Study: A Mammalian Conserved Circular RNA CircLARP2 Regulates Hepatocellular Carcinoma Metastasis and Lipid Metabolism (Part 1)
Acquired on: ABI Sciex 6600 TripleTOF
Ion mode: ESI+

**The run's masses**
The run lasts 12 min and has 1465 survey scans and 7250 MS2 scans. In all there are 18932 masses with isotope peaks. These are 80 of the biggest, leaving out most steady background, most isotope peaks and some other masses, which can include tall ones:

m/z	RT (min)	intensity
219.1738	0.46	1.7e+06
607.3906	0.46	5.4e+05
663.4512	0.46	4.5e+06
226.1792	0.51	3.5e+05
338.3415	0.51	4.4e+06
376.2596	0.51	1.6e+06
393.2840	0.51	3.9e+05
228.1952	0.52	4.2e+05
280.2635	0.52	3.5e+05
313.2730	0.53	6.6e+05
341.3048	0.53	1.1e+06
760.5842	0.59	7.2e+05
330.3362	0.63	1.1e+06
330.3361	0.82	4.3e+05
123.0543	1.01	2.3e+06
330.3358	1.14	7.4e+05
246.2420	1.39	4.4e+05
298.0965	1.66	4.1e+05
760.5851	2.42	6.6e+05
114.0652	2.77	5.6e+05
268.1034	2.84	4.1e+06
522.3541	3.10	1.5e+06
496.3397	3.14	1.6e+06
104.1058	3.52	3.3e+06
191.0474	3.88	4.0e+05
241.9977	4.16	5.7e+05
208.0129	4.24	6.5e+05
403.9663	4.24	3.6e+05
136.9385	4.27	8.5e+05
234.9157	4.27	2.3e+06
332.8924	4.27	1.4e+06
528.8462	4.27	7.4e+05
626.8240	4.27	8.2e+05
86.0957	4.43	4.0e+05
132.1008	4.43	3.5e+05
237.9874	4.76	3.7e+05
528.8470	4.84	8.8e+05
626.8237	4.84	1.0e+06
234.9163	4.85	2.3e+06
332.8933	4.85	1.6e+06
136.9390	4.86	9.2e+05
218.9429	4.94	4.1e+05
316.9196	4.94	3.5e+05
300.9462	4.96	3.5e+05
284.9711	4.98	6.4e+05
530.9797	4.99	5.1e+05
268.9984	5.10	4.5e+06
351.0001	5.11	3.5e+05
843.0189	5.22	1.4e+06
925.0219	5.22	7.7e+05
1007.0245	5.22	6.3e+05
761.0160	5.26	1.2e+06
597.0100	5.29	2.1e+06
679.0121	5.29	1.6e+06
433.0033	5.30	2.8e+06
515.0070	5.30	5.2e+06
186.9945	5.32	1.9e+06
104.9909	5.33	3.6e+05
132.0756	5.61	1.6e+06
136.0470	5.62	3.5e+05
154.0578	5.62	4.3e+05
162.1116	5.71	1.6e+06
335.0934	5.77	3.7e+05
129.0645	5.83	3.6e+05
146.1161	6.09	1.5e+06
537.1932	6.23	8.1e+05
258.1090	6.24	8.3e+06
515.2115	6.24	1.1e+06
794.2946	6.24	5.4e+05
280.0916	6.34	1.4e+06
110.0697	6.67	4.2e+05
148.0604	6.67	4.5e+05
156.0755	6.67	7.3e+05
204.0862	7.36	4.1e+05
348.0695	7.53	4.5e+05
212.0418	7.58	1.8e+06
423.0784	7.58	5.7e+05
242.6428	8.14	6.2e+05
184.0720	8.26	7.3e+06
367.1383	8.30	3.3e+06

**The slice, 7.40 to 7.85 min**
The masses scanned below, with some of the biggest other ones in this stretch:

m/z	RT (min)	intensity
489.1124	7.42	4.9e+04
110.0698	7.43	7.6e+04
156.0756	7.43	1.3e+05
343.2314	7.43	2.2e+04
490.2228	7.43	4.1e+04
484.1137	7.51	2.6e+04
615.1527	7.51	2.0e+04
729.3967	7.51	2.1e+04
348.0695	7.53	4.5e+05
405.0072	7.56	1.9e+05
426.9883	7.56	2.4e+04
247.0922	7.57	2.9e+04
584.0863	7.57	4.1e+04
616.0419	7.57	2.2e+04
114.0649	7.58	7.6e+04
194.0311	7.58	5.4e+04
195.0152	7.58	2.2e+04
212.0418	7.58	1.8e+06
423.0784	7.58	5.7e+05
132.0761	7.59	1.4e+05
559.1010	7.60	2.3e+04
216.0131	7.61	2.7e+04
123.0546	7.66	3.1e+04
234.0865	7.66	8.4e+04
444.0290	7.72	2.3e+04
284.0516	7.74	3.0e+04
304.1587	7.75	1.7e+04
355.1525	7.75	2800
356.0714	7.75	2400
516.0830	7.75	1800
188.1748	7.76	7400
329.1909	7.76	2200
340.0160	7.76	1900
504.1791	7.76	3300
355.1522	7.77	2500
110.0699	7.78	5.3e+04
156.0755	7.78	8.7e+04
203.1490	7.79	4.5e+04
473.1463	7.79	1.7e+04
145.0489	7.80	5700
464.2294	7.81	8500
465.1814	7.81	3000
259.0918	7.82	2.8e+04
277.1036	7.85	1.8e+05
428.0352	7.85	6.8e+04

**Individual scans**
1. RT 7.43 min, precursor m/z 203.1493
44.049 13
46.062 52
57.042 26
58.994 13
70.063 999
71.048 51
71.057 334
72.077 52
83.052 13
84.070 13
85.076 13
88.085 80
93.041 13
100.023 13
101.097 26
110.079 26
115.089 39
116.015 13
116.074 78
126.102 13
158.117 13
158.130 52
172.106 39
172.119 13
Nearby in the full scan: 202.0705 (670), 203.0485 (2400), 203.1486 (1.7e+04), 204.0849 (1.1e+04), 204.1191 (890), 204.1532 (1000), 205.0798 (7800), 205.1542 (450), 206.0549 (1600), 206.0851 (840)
The ion is C8H19N4O2+. This scan alone may not settle the call. Some main peaks are unassigned, so the spectrum may be mixed.

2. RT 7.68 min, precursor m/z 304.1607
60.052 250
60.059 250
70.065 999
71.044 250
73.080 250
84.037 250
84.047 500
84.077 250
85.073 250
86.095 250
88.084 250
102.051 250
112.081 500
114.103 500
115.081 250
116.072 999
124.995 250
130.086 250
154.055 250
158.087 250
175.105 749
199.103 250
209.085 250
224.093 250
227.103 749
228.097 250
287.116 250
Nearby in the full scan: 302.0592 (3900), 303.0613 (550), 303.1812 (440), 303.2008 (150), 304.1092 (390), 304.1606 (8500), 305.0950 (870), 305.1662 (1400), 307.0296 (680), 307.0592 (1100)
Ion formula probably C11H22N5O5+. This scan alone may not settle the call.

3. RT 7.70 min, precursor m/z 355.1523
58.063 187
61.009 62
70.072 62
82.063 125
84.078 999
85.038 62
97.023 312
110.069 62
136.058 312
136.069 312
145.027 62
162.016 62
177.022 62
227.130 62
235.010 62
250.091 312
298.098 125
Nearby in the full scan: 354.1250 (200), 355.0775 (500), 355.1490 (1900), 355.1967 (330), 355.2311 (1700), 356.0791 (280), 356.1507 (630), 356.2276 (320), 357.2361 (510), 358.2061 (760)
Ion formula probably C14H23N6O3S+. The spectrum may be mixed.

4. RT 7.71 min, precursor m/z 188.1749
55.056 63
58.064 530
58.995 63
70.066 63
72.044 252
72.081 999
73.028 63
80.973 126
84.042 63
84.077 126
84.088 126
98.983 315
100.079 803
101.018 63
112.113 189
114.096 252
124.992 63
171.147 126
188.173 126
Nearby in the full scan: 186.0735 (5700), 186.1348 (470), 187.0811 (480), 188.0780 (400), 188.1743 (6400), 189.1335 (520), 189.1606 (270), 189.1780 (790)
[M+H]+ of C9H21N3O, probably N1-Acetylspermidine, CC(=O)NCCCNCCCCN. Class: Carboximidic acids and derivatives. This scan alone may not settle the call.
Peak formulas, by exact mass: m/z 112.113 C7H14N+ (loss of C2H8N2O); m/z 72.081 C4H10N+; m/z 72.044 C3H6NO+; m/z 70.066 C4H8N+; m/z 58.064 C3H8N+
Possible structures for C9H21N3O [M+H]+ (probability): N1-Acetylspermidine, CC(=O)NCCCNCCCCN, p=83%; none of these, p=17%

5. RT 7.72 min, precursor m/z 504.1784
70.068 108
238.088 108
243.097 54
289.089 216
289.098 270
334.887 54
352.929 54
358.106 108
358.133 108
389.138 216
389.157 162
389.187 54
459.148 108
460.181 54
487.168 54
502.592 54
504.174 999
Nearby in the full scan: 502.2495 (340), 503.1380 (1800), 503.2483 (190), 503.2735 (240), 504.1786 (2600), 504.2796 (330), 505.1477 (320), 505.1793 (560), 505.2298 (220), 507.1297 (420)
Ion C18H31N3NaO12+, likely [M+Na]+ of C18H31N3O12; structure open. Another ion of the same compound would help confirm this.
Peak formulas, by exact mass: m/z 504.174 precursor; m/z 389.187 C15H30N2NaO8+; m/z 389.157 C16H25N2O9+; m/z 358.133 C12H24NO11+; m/z 289.098 C9H18N2NaO7+; m/z 238.088 C15H12NO2+

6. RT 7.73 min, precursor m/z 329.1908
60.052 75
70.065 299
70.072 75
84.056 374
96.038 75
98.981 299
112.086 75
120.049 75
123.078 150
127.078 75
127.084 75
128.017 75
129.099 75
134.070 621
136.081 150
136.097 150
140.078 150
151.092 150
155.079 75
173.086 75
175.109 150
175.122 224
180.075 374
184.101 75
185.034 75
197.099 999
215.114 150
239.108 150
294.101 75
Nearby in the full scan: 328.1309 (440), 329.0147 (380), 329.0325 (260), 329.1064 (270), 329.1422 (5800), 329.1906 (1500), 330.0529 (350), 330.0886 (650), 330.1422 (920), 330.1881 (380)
By mass alone: 136.097 C5H14NO3+, 70.065 C4H8N+. Often a marker: 70.065 (proline immonium); isomers are possible. The spectrum may be mixed.

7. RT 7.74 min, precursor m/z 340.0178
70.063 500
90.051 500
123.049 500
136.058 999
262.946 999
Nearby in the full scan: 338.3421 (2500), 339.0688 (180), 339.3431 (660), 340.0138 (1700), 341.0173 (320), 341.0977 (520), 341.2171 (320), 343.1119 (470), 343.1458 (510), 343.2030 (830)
The ion is C8H16KNO9P+. Another ion of the same compound would help confirm this.

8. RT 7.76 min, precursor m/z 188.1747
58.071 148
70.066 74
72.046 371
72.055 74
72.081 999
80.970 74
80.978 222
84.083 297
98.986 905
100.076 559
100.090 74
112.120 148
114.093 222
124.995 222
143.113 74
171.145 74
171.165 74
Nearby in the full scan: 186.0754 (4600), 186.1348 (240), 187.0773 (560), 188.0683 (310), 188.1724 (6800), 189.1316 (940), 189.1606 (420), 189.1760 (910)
Ion C9H22N3O+, likely [M+H]+ of C9H21N3O; structure open. Some main peaks are unassigned, so the spectrum may be mixed.

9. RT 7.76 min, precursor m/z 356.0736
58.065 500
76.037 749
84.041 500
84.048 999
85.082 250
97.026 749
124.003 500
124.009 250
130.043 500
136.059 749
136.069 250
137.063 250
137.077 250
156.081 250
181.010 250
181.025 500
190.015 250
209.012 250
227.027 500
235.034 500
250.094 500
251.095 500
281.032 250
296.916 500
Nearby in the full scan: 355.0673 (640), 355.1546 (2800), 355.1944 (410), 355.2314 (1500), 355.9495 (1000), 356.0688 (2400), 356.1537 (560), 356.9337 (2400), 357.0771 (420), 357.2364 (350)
Ion formula probably C10H18N3O9S+.
Peak formulas, by exact mass: m/z 281.032 C9H13O8S+ (loss of CH5N3O); m/z 250.094 C9H16NO7+; m/z 209.012 C6H9O6S+; m/z 181.025 C7H5N2O4+; m/z 181.010 C3H5N2O7+; m/z 136.059 C4H10NO4+; m/z 130.043 C4H8N3S+; m/z 58.065 C3H8N+

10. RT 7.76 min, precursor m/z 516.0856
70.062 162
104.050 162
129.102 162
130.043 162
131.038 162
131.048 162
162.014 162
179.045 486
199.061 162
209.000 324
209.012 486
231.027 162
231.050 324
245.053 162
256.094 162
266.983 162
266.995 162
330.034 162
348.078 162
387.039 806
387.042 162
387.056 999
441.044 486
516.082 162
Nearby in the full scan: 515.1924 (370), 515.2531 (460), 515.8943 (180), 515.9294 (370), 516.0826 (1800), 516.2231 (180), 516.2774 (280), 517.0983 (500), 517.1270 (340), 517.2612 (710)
By mass alone: 104.050 C7H6N+. The spectrum may be mixed.

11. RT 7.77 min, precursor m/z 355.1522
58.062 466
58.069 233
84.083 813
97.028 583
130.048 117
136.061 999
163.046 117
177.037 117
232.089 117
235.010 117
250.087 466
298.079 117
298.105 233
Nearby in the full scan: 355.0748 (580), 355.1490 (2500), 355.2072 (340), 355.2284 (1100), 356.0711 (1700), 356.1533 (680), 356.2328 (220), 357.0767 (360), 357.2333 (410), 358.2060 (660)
Ion formula probably C14H23N6O3S+. The spectrum may be mixed.
Peak formulas, by exact mass: m/z 232.089 C12H14N3S+; m/z 177.037 C10H9OS+; m/z 136.061 C5H6N5+; m/z 97.028 C5H5O2+

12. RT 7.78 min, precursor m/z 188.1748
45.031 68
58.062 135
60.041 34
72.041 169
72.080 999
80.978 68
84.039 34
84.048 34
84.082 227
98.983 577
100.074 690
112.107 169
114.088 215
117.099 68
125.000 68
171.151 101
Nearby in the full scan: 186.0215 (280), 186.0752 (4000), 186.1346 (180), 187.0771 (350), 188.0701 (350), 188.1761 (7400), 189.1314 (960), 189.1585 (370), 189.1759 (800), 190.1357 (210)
The ion is C9H22N3O+. This scan alone may not settle the call. Some main peaks are unassigned, so the spectrum may be mixed.

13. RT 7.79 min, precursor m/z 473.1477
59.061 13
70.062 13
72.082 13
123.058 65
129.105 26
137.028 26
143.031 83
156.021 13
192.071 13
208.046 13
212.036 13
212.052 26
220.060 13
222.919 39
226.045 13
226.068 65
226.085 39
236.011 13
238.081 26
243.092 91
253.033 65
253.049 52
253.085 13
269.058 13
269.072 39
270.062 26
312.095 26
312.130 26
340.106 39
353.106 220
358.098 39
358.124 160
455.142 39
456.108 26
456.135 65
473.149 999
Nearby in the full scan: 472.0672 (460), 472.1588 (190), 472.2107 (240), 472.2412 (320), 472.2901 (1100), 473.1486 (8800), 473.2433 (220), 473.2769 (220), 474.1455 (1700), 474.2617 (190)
By mass alone: 72.082 C4H10N+, 59.061 C2H7N2+.

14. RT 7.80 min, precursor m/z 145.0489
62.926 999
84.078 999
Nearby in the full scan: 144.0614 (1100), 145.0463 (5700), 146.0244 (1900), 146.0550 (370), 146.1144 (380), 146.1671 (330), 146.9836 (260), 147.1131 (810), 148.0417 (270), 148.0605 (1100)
Ion formula probably C6H9O4+. This scan alone may not settle the call. Some main peaks are unassigned, so the spectrum may be mixed.

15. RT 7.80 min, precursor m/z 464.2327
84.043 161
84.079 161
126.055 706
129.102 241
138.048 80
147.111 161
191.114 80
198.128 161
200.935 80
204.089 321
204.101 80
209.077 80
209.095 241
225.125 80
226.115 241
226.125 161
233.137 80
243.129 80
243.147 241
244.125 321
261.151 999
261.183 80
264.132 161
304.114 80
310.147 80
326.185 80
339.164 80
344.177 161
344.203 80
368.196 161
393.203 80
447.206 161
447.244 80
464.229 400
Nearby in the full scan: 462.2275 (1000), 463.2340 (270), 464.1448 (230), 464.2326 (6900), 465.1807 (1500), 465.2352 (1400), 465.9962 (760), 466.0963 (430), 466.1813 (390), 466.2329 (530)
Neutral losses: NH3 to 447.206, C8H13NO5 to 261.151. By mass alone: 147.111 C6H15N2O2+.

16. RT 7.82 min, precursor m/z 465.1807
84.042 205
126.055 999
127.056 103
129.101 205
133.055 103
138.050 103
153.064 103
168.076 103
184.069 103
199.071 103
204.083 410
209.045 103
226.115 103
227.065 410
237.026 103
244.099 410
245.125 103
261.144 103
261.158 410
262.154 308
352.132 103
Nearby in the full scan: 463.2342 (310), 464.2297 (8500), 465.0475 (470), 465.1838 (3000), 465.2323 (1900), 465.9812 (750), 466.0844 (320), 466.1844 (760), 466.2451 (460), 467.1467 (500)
Ion formula probably C17H29N4O11+. This scan alone may not settle the call. The spectrum may be mixed.
Peak formulas, by exact mass: m/z 352.132 C12H22N3O9+; m/z 262.154 C14H20N3O2+; m/z 261.158 C15H21N2O2+; m/z 261.144 C11H21N2O5+; m/z 245.125 C9H17N4O4+; m/z 227.065 C9H11N2O5+; m/z 199.071 C8H11N2O4+; m/z 168.076 C7H10N3O2+; m/z 129.101 C6H13N2O+; m/z 126.055 C6H8NO2+

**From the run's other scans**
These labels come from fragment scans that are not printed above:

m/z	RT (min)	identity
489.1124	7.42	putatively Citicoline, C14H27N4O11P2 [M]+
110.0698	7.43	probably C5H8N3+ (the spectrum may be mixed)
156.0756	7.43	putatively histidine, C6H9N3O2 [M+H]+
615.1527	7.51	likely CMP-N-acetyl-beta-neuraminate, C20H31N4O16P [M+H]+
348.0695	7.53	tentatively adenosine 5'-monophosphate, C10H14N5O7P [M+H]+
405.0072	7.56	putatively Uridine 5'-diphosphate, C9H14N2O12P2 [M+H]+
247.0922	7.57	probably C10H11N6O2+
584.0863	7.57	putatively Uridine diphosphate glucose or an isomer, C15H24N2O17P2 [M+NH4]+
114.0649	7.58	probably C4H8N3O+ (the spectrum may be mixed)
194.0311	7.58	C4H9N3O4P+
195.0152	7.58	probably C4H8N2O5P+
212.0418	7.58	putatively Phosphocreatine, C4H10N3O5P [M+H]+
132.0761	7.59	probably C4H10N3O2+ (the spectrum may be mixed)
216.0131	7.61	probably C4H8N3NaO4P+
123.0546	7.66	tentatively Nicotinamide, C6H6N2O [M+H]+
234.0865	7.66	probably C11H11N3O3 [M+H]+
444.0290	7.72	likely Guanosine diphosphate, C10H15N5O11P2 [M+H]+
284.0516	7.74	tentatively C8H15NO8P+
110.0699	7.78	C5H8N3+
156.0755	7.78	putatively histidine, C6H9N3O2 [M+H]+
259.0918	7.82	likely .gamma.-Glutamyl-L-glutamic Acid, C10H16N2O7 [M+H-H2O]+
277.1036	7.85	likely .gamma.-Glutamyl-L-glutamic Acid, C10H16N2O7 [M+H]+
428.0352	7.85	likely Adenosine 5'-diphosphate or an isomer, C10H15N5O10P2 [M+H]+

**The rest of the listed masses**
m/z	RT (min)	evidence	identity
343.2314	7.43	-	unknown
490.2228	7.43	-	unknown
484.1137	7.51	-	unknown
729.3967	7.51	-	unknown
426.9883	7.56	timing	probably [M+Na]+ of the molecule that gives 405.0072 (putatively Uridine 5'-diphosphate)
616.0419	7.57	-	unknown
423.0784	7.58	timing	probably [2M+H]+ of the molecule that gives 212.0418 (putatively Phosphocreatine)
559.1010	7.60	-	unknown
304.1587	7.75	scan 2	tentatively C11H22N5O5+
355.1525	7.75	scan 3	tentatively C14H23N6O3S+ (the spectrum may be mixed)
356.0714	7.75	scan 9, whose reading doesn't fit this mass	unknown
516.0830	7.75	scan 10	unknown
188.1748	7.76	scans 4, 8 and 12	likely N1-Acetylspermidine, C9H21N3O [M+H]+
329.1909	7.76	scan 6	unknown
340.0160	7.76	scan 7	probably C8H16KNO9P+
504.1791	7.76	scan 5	probably C18H31N3O12 [M+Na]+
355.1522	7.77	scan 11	tentatively C14H23N6O3S+ (the spectrum may be mixed)
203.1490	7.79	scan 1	probably C8H19N4O2+ (the spectrum may be mixed)
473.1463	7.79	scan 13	unknown
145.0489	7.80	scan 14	tentatively C6H9O4+ (the spectrum may be mixed)
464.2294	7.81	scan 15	unknown
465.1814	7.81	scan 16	tentatively C17H29N4O11+ (the spectrum may be mixed)

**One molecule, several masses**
- At 7.56 min, 2 masses probably come from one molecule, putatively Uridine 5'-diphosphate (C9H14N2O12P2): 405.0072 [M+H]+ and 426.9883 [M+Na]+.
- At 7.58 min, 2 masses probably come from one molecule, putatively Phosphocreatine (C4H10N3O5P): 212.0418 [M+H]+ and 423.0784 [2M+H]+.